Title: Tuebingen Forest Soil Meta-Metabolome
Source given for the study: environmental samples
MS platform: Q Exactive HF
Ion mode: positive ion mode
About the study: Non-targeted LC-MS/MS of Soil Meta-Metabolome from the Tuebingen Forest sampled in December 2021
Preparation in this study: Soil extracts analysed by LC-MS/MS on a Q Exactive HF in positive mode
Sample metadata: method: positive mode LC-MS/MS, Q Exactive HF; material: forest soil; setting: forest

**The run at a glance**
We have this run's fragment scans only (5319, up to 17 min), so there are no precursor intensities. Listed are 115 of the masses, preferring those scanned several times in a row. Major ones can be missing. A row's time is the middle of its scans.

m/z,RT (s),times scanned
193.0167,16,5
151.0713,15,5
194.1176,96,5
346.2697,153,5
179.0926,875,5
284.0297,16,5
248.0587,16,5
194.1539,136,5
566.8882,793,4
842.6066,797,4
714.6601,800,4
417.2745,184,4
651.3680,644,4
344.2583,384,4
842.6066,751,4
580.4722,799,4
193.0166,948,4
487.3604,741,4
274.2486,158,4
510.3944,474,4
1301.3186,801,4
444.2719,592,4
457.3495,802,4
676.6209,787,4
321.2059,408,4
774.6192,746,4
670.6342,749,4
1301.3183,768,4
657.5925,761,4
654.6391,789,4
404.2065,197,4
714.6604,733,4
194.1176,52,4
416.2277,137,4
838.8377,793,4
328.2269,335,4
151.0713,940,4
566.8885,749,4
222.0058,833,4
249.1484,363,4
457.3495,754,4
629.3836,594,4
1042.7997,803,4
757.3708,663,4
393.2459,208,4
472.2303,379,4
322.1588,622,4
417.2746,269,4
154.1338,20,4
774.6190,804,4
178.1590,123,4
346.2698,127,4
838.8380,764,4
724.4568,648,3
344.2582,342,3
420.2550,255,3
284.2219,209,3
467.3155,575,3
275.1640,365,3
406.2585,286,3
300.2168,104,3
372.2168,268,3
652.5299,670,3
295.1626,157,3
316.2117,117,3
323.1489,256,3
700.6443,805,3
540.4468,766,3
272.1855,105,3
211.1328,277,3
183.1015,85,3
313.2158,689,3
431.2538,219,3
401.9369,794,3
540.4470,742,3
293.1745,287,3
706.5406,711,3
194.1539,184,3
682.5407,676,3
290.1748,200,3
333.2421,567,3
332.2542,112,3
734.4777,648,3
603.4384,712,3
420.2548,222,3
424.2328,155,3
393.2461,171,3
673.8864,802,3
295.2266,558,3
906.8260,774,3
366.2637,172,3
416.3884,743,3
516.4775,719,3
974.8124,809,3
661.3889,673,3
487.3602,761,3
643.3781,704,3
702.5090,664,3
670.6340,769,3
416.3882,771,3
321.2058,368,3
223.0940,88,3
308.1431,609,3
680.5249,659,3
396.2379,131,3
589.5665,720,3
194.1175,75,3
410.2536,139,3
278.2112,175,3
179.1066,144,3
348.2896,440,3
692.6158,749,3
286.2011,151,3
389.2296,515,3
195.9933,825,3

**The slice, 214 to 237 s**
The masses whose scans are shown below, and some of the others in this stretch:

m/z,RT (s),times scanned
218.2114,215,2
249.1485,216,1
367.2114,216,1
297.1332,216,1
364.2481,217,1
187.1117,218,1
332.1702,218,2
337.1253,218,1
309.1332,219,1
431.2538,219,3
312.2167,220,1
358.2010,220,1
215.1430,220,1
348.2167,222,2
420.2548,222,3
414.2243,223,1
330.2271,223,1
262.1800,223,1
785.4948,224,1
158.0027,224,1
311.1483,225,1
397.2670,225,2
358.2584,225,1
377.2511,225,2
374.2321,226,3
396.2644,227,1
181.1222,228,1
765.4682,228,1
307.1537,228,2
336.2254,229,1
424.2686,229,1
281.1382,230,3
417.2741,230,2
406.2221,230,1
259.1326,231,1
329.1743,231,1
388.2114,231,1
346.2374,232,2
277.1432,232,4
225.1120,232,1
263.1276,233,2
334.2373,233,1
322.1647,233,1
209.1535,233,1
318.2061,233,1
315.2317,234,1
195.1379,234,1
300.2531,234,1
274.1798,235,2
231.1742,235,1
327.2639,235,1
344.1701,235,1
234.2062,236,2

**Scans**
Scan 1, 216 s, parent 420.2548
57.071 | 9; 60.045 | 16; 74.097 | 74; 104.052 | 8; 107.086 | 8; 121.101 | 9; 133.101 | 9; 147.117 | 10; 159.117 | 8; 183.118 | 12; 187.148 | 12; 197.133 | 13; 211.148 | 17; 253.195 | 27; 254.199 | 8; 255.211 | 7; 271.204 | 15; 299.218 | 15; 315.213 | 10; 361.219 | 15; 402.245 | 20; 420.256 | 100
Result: Neutral losses: H2O to 402.245. Low-mass fragments fit 107.086 C8H11+, 74.097 C4H12N+.

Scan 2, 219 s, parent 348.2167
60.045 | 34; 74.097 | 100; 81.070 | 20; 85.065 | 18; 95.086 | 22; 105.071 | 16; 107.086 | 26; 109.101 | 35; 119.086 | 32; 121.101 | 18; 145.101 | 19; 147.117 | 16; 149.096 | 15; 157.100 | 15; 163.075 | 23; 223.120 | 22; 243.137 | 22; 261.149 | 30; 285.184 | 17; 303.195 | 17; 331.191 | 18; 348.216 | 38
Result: The ion is C20H30NO4+. Confidence 0.99.
Peaks: 81.070 C6H9+; 85.065 C5H9O+; 95.086 C7H11+; 105.071 C8H9+; 107.086 C8H11+; 109.101 C8H13+; 119.086 C9H11+; 163.075 C10H11O2+; 223.120 C12H17NO3+•; 261.149 C16H21O3+; 285.184 C19H25O2+; 331.191 C20H27O4+; 348.216 C20H30NO4+ (precursor)

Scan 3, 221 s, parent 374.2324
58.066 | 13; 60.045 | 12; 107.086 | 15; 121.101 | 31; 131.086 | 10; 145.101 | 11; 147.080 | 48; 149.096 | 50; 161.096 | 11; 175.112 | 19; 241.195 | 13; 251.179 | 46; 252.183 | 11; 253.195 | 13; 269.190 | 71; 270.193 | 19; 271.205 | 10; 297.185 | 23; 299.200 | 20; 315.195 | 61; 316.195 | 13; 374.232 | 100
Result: The ion is C22H32NO4+. Confidence 0.92.
Peaks: 58.066 C3H8N+; 60.045 C2H6NO+; 107.086 C8H11+; 147.080 C10H11O+; 161.096 C11H13O+; 175.112 C12H15O+; 241.195 C18H25+; 251.179 C19H23+; 253.195 C19H25+; 269.190 C19H25O+; 271.205 C19H27O+; 297.185 C20H25O2+; 299.200 C20H27O2+; 315.195 C20H27O3+; 374.232 C22H32NO4+ (precursor)

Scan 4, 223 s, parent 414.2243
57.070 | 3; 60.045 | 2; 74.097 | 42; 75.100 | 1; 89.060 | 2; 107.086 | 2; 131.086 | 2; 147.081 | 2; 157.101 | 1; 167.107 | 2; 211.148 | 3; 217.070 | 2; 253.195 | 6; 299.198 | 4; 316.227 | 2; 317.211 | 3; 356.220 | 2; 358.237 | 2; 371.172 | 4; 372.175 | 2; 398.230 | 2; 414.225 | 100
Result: Best ion formula, uncertain: C22H33NNaO5+. This ion alone may not settle the call. Confidence 0.76.
Peaks: 57.070 C4H9+; 60.045 C2H6NO+; 74.097 C4H12N+; 107.086 C8H11+; 147.081 C10H11O+; 211.148 C16H19+; 253.195 C19H25+; 299.198 C18H28NaO2+; 316.227 C20H30NO2+; 317.211 C20H29O3+; 358.237 C20H33NNaO3+; 414.225 C22H33NNaO5+ (precursor)

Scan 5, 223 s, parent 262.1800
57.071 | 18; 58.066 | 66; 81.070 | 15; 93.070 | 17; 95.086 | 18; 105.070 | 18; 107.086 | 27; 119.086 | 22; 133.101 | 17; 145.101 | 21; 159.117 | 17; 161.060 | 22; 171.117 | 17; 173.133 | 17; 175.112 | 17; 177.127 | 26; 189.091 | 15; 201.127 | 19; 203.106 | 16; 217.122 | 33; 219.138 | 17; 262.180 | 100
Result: Best ion formula, uncertain: C16H24NO2+. Confidence 0.88.
Peaks: 57.071 C4H9+; 81.070 C6H9+; 93.070 C7H9+; 95.086 C7H11+; 105.070 C8H9+; 107.086 C8H11+; 119.086 C9H11+; 161.060 C10H9O2+; 171.117 C13H15+; 175.112 C12H15O+; 177.127 C12H17O+; 189.091 C12H13O2+; 201.127 C14H17O+; 203.106 C13H15O2+; 217.122 C14H17O2+; 219.138 C14H19O2+; 262.180 C16H24NO2+ (precursor)

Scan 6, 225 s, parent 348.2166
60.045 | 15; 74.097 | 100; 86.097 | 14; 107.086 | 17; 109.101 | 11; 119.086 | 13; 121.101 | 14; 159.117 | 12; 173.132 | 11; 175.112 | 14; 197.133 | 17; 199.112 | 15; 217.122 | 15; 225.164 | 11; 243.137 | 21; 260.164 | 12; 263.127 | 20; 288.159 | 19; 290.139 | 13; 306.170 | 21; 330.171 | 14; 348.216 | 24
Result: Best ion formula, uncertain: C20H30NO4+. Confidence 0.85.
Peaks: 60.045 C2H6NO+; 74.097 C4H12N+; 86.097 C5H12N+; 107.086 C8H11+; 109.101 C8H13+; 119.086 C9H11+; 175.112 C12H15O+; 197.133 C15H17+; 199.112 C14H15O+; 217.122 C14H17O2+; 225.164 C17H21+; 260.164 C16H22NO2+; 288.159 C17H22NO3+; 290.139 C16H20NO4+; 306.170 C17H24NO4+; 348.216 C20H30NO4+ (precursor)

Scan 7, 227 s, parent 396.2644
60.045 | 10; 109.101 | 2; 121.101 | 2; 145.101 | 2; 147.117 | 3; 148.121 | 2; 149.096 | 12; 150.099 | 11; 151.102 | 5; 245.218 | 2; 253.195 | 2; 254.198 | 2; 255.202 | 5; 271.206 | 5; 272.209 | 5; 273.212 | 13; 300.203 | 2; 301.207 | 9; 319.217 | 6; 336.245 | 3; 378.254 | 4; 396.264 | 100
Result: Neutral losses: H2O to 378.254, C2H4O2 to 336.245. Low-mass fragments fit 109.101 C8H13+.

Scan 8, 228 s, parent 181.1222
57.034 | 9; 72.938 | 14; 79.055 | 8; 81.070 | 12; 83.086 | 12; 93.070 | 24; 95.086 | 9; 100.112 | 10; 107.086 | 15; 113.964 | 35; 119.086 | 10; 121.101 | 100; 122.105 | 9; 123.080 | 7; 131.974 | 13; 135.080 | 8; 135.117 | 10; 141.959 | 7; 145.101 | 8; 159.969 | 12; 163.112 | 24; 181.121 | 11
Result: C11H17O2+; most likely C11H16O2 as [M+H]+. No structure assigned. Confidence 0.72.
Peaks: 57.034 C3H5O+; 79.055 C6H7+; 81.070 C6H9+; 83.086 C6H11+; 93.070 C7H9+; 95.086 C7H11+; 107.086 C8H11+; 119.086 C9H11+; 123.080 C8H11O+; 135.080 C9H11O+; 163.112 C11H15O+; 181.121 C11H17O2+ (precursor)

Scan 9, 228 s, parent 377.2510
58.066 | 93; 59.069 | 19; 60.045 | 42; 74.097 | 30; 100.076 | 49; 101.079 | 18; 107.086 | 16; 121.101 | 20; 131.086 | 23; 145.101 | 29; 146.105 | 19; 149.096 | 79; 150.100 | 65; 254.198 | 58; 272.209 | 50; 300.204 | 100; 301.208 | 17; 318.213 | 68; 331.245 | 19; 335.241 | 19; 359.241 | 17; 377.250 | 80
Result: The ion is C22H34NO4+. What was isolated is the M+1 isotope of that ion.

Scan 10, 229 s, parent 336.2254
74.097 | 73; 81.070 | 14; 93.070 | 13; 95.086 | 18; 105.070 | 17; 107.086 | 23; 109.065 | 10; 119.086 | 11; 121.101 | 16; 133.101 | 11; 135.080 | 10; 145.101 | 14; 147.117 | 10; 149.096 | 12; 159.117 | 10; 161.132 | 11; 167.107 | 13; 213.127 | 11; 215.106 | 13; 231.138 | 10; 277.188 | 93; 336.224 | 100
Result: Low-mass fragments fit 135.080 C9H11O+, 119.086 C9H11+, 109.065 C7H9O+, 107.086 C8H11+, 105.070 C8H9+, 93.070 C7H9+, 81.070 C6H9+, 74.097 C4H12N+.

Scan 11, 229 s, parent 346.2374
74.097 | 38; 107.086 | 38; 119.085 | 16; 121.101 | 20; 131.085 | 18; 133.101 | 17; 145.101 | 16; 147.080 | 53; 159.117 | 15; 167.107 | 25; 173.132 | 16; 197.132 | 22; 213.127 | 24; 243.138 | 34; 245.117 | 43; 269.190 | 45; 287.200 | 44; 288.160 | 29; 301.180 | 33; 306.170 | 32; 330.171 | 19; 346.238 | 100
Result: The ion is C21H32NO3+. Confidence 0.97.
Peaks: 74.097 C4H12N+; 107.086 C8H11+; 119.085 C9H11+; 147.080 C10H11O+; 167.107 C10H15O2+; 197.132 C15H17+; 213.127 C15H17O+; 243.138 C16H19O2+; 245.117 C15H17O3+; 269.190 C19H25O+; 288.160 C17H22NO3+; 301.180 C19H25O3+; 346.238 C21H32NO3+ (precursor)
Structure candidates, most likely first: methyl 7-oxodehydroabietate, COC(=O)C1(C)CCCC2(C)c3ccc(C(C)C)cc3C(=O)CC12 as [M+NH4]+: 0.07; Samandaridine, CC12CCC3C(CCC4CC5NCC(O5)C43C)C1CC1OC(=O)CC12 as [M+H]+: 0.05; not listed: 0.88

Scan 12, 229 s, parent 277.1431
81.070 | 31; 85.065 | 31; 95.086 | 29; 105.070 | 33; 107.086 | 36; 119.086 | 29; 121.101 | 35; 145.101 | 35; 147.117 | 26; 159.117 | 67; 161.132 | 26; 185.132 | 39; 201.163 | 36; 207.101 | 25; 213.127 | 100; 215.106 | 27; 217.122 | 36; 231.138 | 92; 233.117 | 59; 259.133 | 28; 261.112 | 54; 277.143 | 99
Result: The ion is C16H21O4+. Confidence 0.99.
Peaks: 81.070 C6H9+; 85.065 C5H9O+; 95.086 C7H11+; 105.070 C8H9+; 107.086 C8H11+; 119.086 C9H11+; 161.132 C12H17+; 185.132 C14H17+; 207.101 C12H15O3+; 213.127 C15H17O+; 215.106 C14H15O2+; 217.122 C14H17O2+; 231.138 C15H19O2+; 233.117 C14H17O3+; 259.133 C16H19O3+; 261.112 C15H17O4+; 277.143 C16H21O4+ (precursor)

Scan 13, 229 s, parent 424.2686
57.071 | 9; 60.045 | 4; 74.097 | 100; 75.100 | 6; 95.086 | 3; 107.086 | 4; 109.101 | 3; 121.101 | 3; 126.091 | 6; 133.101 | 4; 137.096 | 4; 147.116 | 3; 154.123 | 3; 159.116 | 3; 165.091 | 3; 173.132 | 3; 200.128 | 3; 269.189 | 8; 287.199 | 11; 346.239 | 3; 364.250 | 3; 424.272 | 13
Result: Best ion formula, uncertain: C23H38NO6+. This ion alone may not settle the call. Confidence 0.85.
Peaks: 57.071 C4H9+; 74.097 C4H12N+; 126.091 C7H12NO+; 424.272 C23H38NO6+ (precursor)

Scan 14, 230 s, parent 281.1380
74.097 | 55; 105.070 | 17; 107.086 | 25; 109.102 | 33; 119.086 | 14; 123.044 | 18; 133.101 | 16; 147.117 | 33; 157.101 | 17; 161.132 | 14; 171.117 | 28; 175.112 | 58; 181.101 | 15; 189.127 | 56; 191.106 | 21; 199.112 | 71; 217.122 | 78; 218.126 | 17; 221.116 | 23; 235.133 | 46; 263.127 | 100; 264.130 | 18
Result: C15H21O5+; most likely C15H20O5 as [M+H]+. No structure assigned. Confidence 0.91.
Peaks: 105.070 C8H9+; 107.086 C8H11+; 109.102 C8H13+; 119.086 C9H11+; 123.044 C7H7O2+; 157.101 C12H13+; 161.132 C12H17+; 171.117 C13H15+; 175.112 C12H15O+; 181.101 C14H13+; 189.127 C13H17O+; 191.106 C12H15O2+; 199.112 C14H15O+; 217.122 C14H17O2+; 235.133 C14H19O3+; 263.127 C15H19O4+

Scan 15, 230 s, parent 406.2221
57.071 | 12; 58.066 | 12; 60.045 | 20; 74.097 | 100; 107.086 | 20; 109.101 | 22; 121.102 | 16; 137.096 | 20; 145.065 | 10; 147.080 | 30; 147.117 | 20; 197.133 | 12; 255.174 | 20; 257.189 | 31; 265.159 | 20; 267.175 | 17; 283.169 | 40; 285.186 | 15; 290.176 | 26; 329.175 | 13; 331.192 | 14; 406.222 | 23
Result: Best ion formula, uncertain: C22H32NO6+. Confidence 0.82.
Peaks: 57.071 C4H9+; 58.066 C3H8N+; 60.045 C2H6NO+; 74.097 C4H12N+; 107.086 C8H11+; 109.101 C8H13+; 137.096 C9H13O+; 145.065 C10H9O+; 147.080 C10H11O+; 197.133 C15H17+; 255.174 C18H23O+; 265.159 C19H21O+; 267.175 C19H23O+; 283.169 C19H23O2+; 285.186 C19H25O2+; 290.176 C17H24NO3+; 329.175 C20H25O4+; 406.222 C22H32NO6+ (precursor)

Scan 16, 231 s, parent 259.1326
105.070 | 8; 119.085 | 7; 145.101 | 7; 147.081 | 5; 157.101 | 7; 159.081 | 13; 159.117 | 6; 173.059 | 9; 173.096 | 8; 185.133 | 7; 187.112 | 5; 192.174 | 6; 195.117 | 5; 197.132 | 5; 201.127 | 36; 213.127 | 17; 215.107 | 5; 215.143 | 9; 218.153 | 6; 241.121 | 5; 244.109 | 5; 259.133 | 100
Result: The ion is C16H19O3+. Confidence 1.00.
Peaks: 105.070 C8H9+; 119.085 C9H11+; 147.081 C10H11O+; 157.101 C12H13+; 159.081 C11H11O+; 173.059 C11H9O2+; 173.096 C12H13O+; 185.133 C14H17+; 187.112 C13H15O+; 195.117 C15H15+; 197.132 C15H17+; 201.127 C14H17O+; 213.127 C15H17O+; 215.107 C14H15O2+; 215.143 C15H19O+; 244.109 C15H16O3+•; 259.133 C16H19O3+ (precursor)

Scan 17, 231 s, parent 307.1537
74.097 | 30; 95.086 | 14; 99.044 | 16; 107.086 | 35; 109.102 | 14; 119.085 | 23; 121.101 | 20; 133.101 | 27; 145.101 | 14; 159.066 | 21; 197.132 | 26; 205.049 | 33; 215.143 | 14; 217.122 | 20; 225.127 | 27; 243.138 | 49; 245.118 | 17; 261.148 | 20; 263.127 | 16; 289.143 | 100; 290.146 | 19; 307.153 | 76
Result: C17H23O5+; most likely C17H22O5 as [M+H]+. No structure assigned. Confidence 0.76.
Peaks: 95.086 C7H11+; 99.044 C5H7O2+; 107.086 C8H11+; 109.102 C8H13+; 119.085 C9H11+; 159.066 C7H11O4+; 197.132 C15H17+; 205.049 C11H9O4+; 215.143 C15H19O+; 217.122 C14H17O2+; 225.127 C16H17O+; 243.138 C16H19O2+; 245.118 C15H17O3+; 289.143 C17H21O4+; 307.153 C17H23O5+ (precursor)
Structure candidates for C17H22O5 [M+H]+, most likely first: Tenulin, CC1CC2OC(=O)C3(C)C2C(OC3(C)O)C2(C)C(=O)C=CC12: 0.23; CC1CCC23C4C(=O)OC2(C1)OC1OC(=O)C4C1(C)C3(C)C: 0.05; not listed: 0.72

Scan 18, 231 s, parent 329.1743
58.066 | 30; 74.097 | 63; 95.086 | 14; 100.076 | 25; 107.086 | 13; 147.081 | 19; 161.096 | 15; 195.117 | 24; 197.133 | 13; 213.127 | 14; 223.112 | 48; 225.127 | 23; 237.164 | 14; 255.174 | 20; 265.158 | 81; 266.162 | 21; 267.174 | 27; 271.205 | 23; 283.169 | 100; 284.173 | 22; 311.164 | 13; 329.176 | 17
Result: The ion is C20H25O4+. Confidence 0.98.
Peaks: 95.086 C7H11+; 107.086 C8H11+; 147.081 C10H11O+; 161.096 C11H13O+; 195.117 C15H15+; 197.133 C15H17+; 213.127 C15H17O+; 223.112 C16H15O+; 225.127 C16H17O+; 237.164 C18H21+; 255.174 C18H23O+; 265.158 C19H21O+; 267.174 C19H23O+; 283.169 C19H23O2+; 311.164 C20H23O3+; 329.176 C20H25O4+ (precursor)

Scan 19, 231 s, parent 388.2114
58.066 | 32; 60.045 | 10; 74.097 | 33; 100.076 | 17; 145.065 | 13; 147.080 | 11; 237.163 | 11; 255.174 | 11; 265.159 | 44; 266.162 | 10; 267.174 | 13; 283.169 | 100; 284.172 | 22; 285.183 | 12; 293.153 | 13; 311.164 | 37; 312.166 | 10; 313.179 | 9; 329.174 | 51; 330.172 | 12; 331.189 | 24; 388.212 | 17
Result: Best ion formula, uncertain: C22H30NO5+. Confidence 0.59.
Peaks: 58.066 C3H8N+; 60.045 C2H6NO+; 74.097 C4H12N+; 100.076 C5H10NO+; 145.065 C10H9O+; 147.080 C10H11O+; 237.163 C18H21+; 265.159 C19H21O+; 283.169 C19H23O2+; 293.153 C20H21O2+; 311.164 C20H23O3+; 329.174 C20H25O4+; 388.212 C22H30NO5+ (precursor)

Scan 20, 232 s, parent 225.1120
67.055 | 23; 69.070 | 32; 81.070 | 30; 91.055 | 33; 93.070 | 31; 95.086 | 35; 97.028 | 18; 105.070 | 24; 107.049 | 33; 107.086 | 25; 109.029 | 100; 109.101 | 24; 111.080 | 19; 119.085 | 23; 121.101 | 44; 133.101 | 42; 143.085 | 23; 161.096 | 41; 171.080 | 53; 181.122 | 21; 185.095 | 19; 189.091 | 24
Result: C12H17O4+; most likely C12H16O4 as [M+H]+. No structure assigned. Confidence 0.84.
Peaks: 67.055 C5H7+; 69.070 C5H9+; 81.070 C6H9+; 91.055 C7H7+; 93.070 C7H9+; 95.086 C7H11+; 97.028 C5H5O2+; 105.070 C8H9+; 107.049 C7H7O+; 107.086 C8H11+; 109.029 C6H5O2+; 109.101 C8H13+; 111.080 C7H11O+; 119.085 C9H11+; 143.085 C11H11+; 161.096 C11H13O+; 171.080 C12H11O+; 189.091 C12H13O2+
Structure candidates for C12H16O4 [M+H]+, most likely first: 7-(2,5-dioxocyclopent-3-en-1-yl)heptanoic acid, O=C(O)CCCCCCC1C(=O)C=CC1=O: 0.37; not listed: 0.63

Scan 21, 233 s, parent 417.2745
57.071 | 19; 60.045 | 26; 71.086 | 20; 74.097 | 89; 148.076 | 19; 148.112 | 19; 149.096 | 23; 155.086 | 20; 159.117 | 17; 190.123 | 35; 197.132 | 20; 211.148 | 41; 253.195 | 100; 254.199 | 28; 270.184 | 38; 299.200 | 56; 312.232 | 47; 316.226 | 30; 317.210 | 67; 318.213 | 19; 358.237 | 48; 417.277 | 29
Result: The ion is C24H37N2O4+. This ion alone may not settle the call. Confidence 0.94.
Peaks: 57.071 C4H9+; 60.045 C2H6NO+; 71.086 C5H11+; 74.097 C4H12N+; 148.076 C9H10NO+; 148.112 C10H14N+; 155.086 C12H11+; 190.123 C12H16NO+; 197.132 C15H17+; 211.148 C16H19+; 253.195 C19H25+; 299.200 C20H27O2+; 312.232 C21H30NO+; 358.237 C22H32NO3+; 417.277 C24H37N2O4+ (precursor)

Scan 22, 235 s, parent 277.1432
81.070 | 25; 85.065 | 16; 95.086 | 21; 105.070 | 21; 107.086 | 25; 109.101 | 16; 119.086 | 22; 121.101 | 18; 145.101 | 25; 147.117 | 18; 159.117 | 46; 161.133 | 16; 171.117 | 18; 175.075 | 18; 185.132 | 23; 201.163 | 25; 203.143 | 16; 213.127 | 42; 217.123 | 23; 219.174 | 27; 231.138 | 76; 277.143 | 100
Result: The ion is C16H21O4+. Confidence 0.99.
Peaks: 81.070 C6H9+; 85.065 C5H9O+; 95.086 C7H11+; 105.070 C8H9+; 107.086 C8H11+; 109.101 C8H13+; 119.086 C9H11+; 161.133 C12H17+; 171.117 C13H15+; 175.075 C11H11O2+; 185.132 C14H17+; 203.143 C14H19O+; 213.127 C15H17O+; 217.123 C14H17O2+; 231.138 C15H19O2+; 277.143 C16H21O4+ (precursor)

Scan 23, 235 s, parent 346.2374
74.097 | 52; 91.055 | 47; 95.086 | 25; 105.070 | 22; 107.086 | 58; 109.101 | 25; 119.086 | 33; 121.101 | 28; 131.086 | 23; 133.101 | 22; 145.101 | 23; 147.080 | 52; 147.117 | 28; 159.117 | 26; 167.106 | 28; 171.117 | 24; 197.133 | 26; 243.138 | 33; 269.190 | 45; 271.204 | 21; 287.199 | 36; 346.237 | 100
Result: The ion is C21H32NO3+. Confidence 0.99.
Peaks: 91.055 C7H7+; 95.086 C7H11+; 105.070 C8H9+; 107.086 C8H11+; 109.101 C8H13+; 119.086 C9H11+; 147.080 C10H11O+; 167.106 C10H15O2+; 171.117 C13H15+; 197.133 C15H17+; 243.138 C16H19O2+; 269.190 C19H25O+; 346.237 C21H32NO3+ (precursor)

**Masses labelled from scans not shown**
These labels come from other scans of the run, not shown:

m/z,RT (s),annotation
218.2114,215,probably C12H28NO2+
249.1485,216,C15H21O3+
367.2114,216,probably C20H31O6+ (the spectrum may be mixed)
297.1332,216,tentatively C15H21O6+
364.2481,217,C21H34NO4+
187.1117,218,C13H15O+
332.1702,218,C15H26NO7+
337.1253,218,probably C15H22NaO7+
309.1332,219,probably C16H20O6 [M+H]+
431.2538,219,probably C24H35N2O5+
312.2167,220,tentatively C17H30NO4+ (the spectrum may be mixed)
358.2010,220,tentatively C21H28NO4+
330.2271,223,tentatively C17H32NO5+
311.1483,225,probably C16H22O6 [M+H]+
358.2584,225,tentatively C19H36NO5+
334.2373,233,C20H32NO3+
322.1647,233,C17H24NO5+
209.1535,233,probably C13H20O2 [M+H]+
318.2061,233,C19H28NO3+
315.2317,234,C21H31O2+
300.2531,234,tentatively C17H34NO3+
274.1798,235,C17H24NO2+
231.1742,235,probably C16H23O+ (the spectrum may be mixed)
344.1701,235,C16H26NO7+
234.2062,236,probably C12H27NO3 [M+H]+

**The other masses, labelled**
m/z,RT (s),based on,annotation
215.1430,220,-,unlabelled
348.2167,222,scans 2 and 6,C20H30NO4+
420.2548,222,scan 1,unlabelled
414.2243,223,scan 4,tentatively C22H33NNaO5+
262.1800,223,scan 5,tentatively C16H24NO2+
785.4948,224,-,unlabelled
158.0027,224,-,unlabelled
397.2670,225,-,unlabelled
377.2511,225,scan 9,perhaps an isotope peak of C22H34NO4+
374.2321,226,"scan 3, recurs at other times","C22H32NO4+ (perhaps background, or a peak's tail)"
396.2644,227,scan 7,unlabelled
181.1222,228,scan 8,probably C11H16O2 [M+H]+
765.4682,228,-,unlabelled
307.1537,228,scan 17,probably C17H22O5 [M+H]+
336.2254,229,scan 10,unlabelled
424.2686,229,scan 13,tentatively C23H38NO6+
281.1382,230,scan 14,probably C15H20O5 [M+H]+
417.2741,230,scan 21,probably C24H37N2O4+
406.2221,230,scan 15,tentatively C22H32NO6+
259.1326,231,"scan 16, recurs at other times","C16H19O3+ (perhaps background, or a peak's tail)"
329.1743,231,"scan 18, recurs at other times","C20H25O4+ (perhaps background, or a peak's tail)"
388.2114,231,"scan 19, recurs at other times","tentatively C22H30NO5+ (perhaps background, or a peak's tail)"
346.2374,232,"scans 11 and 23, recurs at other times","C21H32NO3+ (perhaps background, or a peak's tail)"
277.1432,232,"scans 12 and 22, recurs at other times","C16H21O4+ (perhaps background, or a peak's tail)"
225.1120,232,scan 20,probably C12H16O4 [M+H]+
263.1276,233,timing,probably [M+H-H2O]+ of the molecule that gives 281.1382 (C15H20O5)
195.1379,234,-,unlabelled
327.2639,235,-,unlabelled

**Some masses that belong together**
- At 230 s, 2 masses probably come from one molecule, C15H20O5: 281.1382 [M+H]+ and 263.1276 [M+H-H2O]+.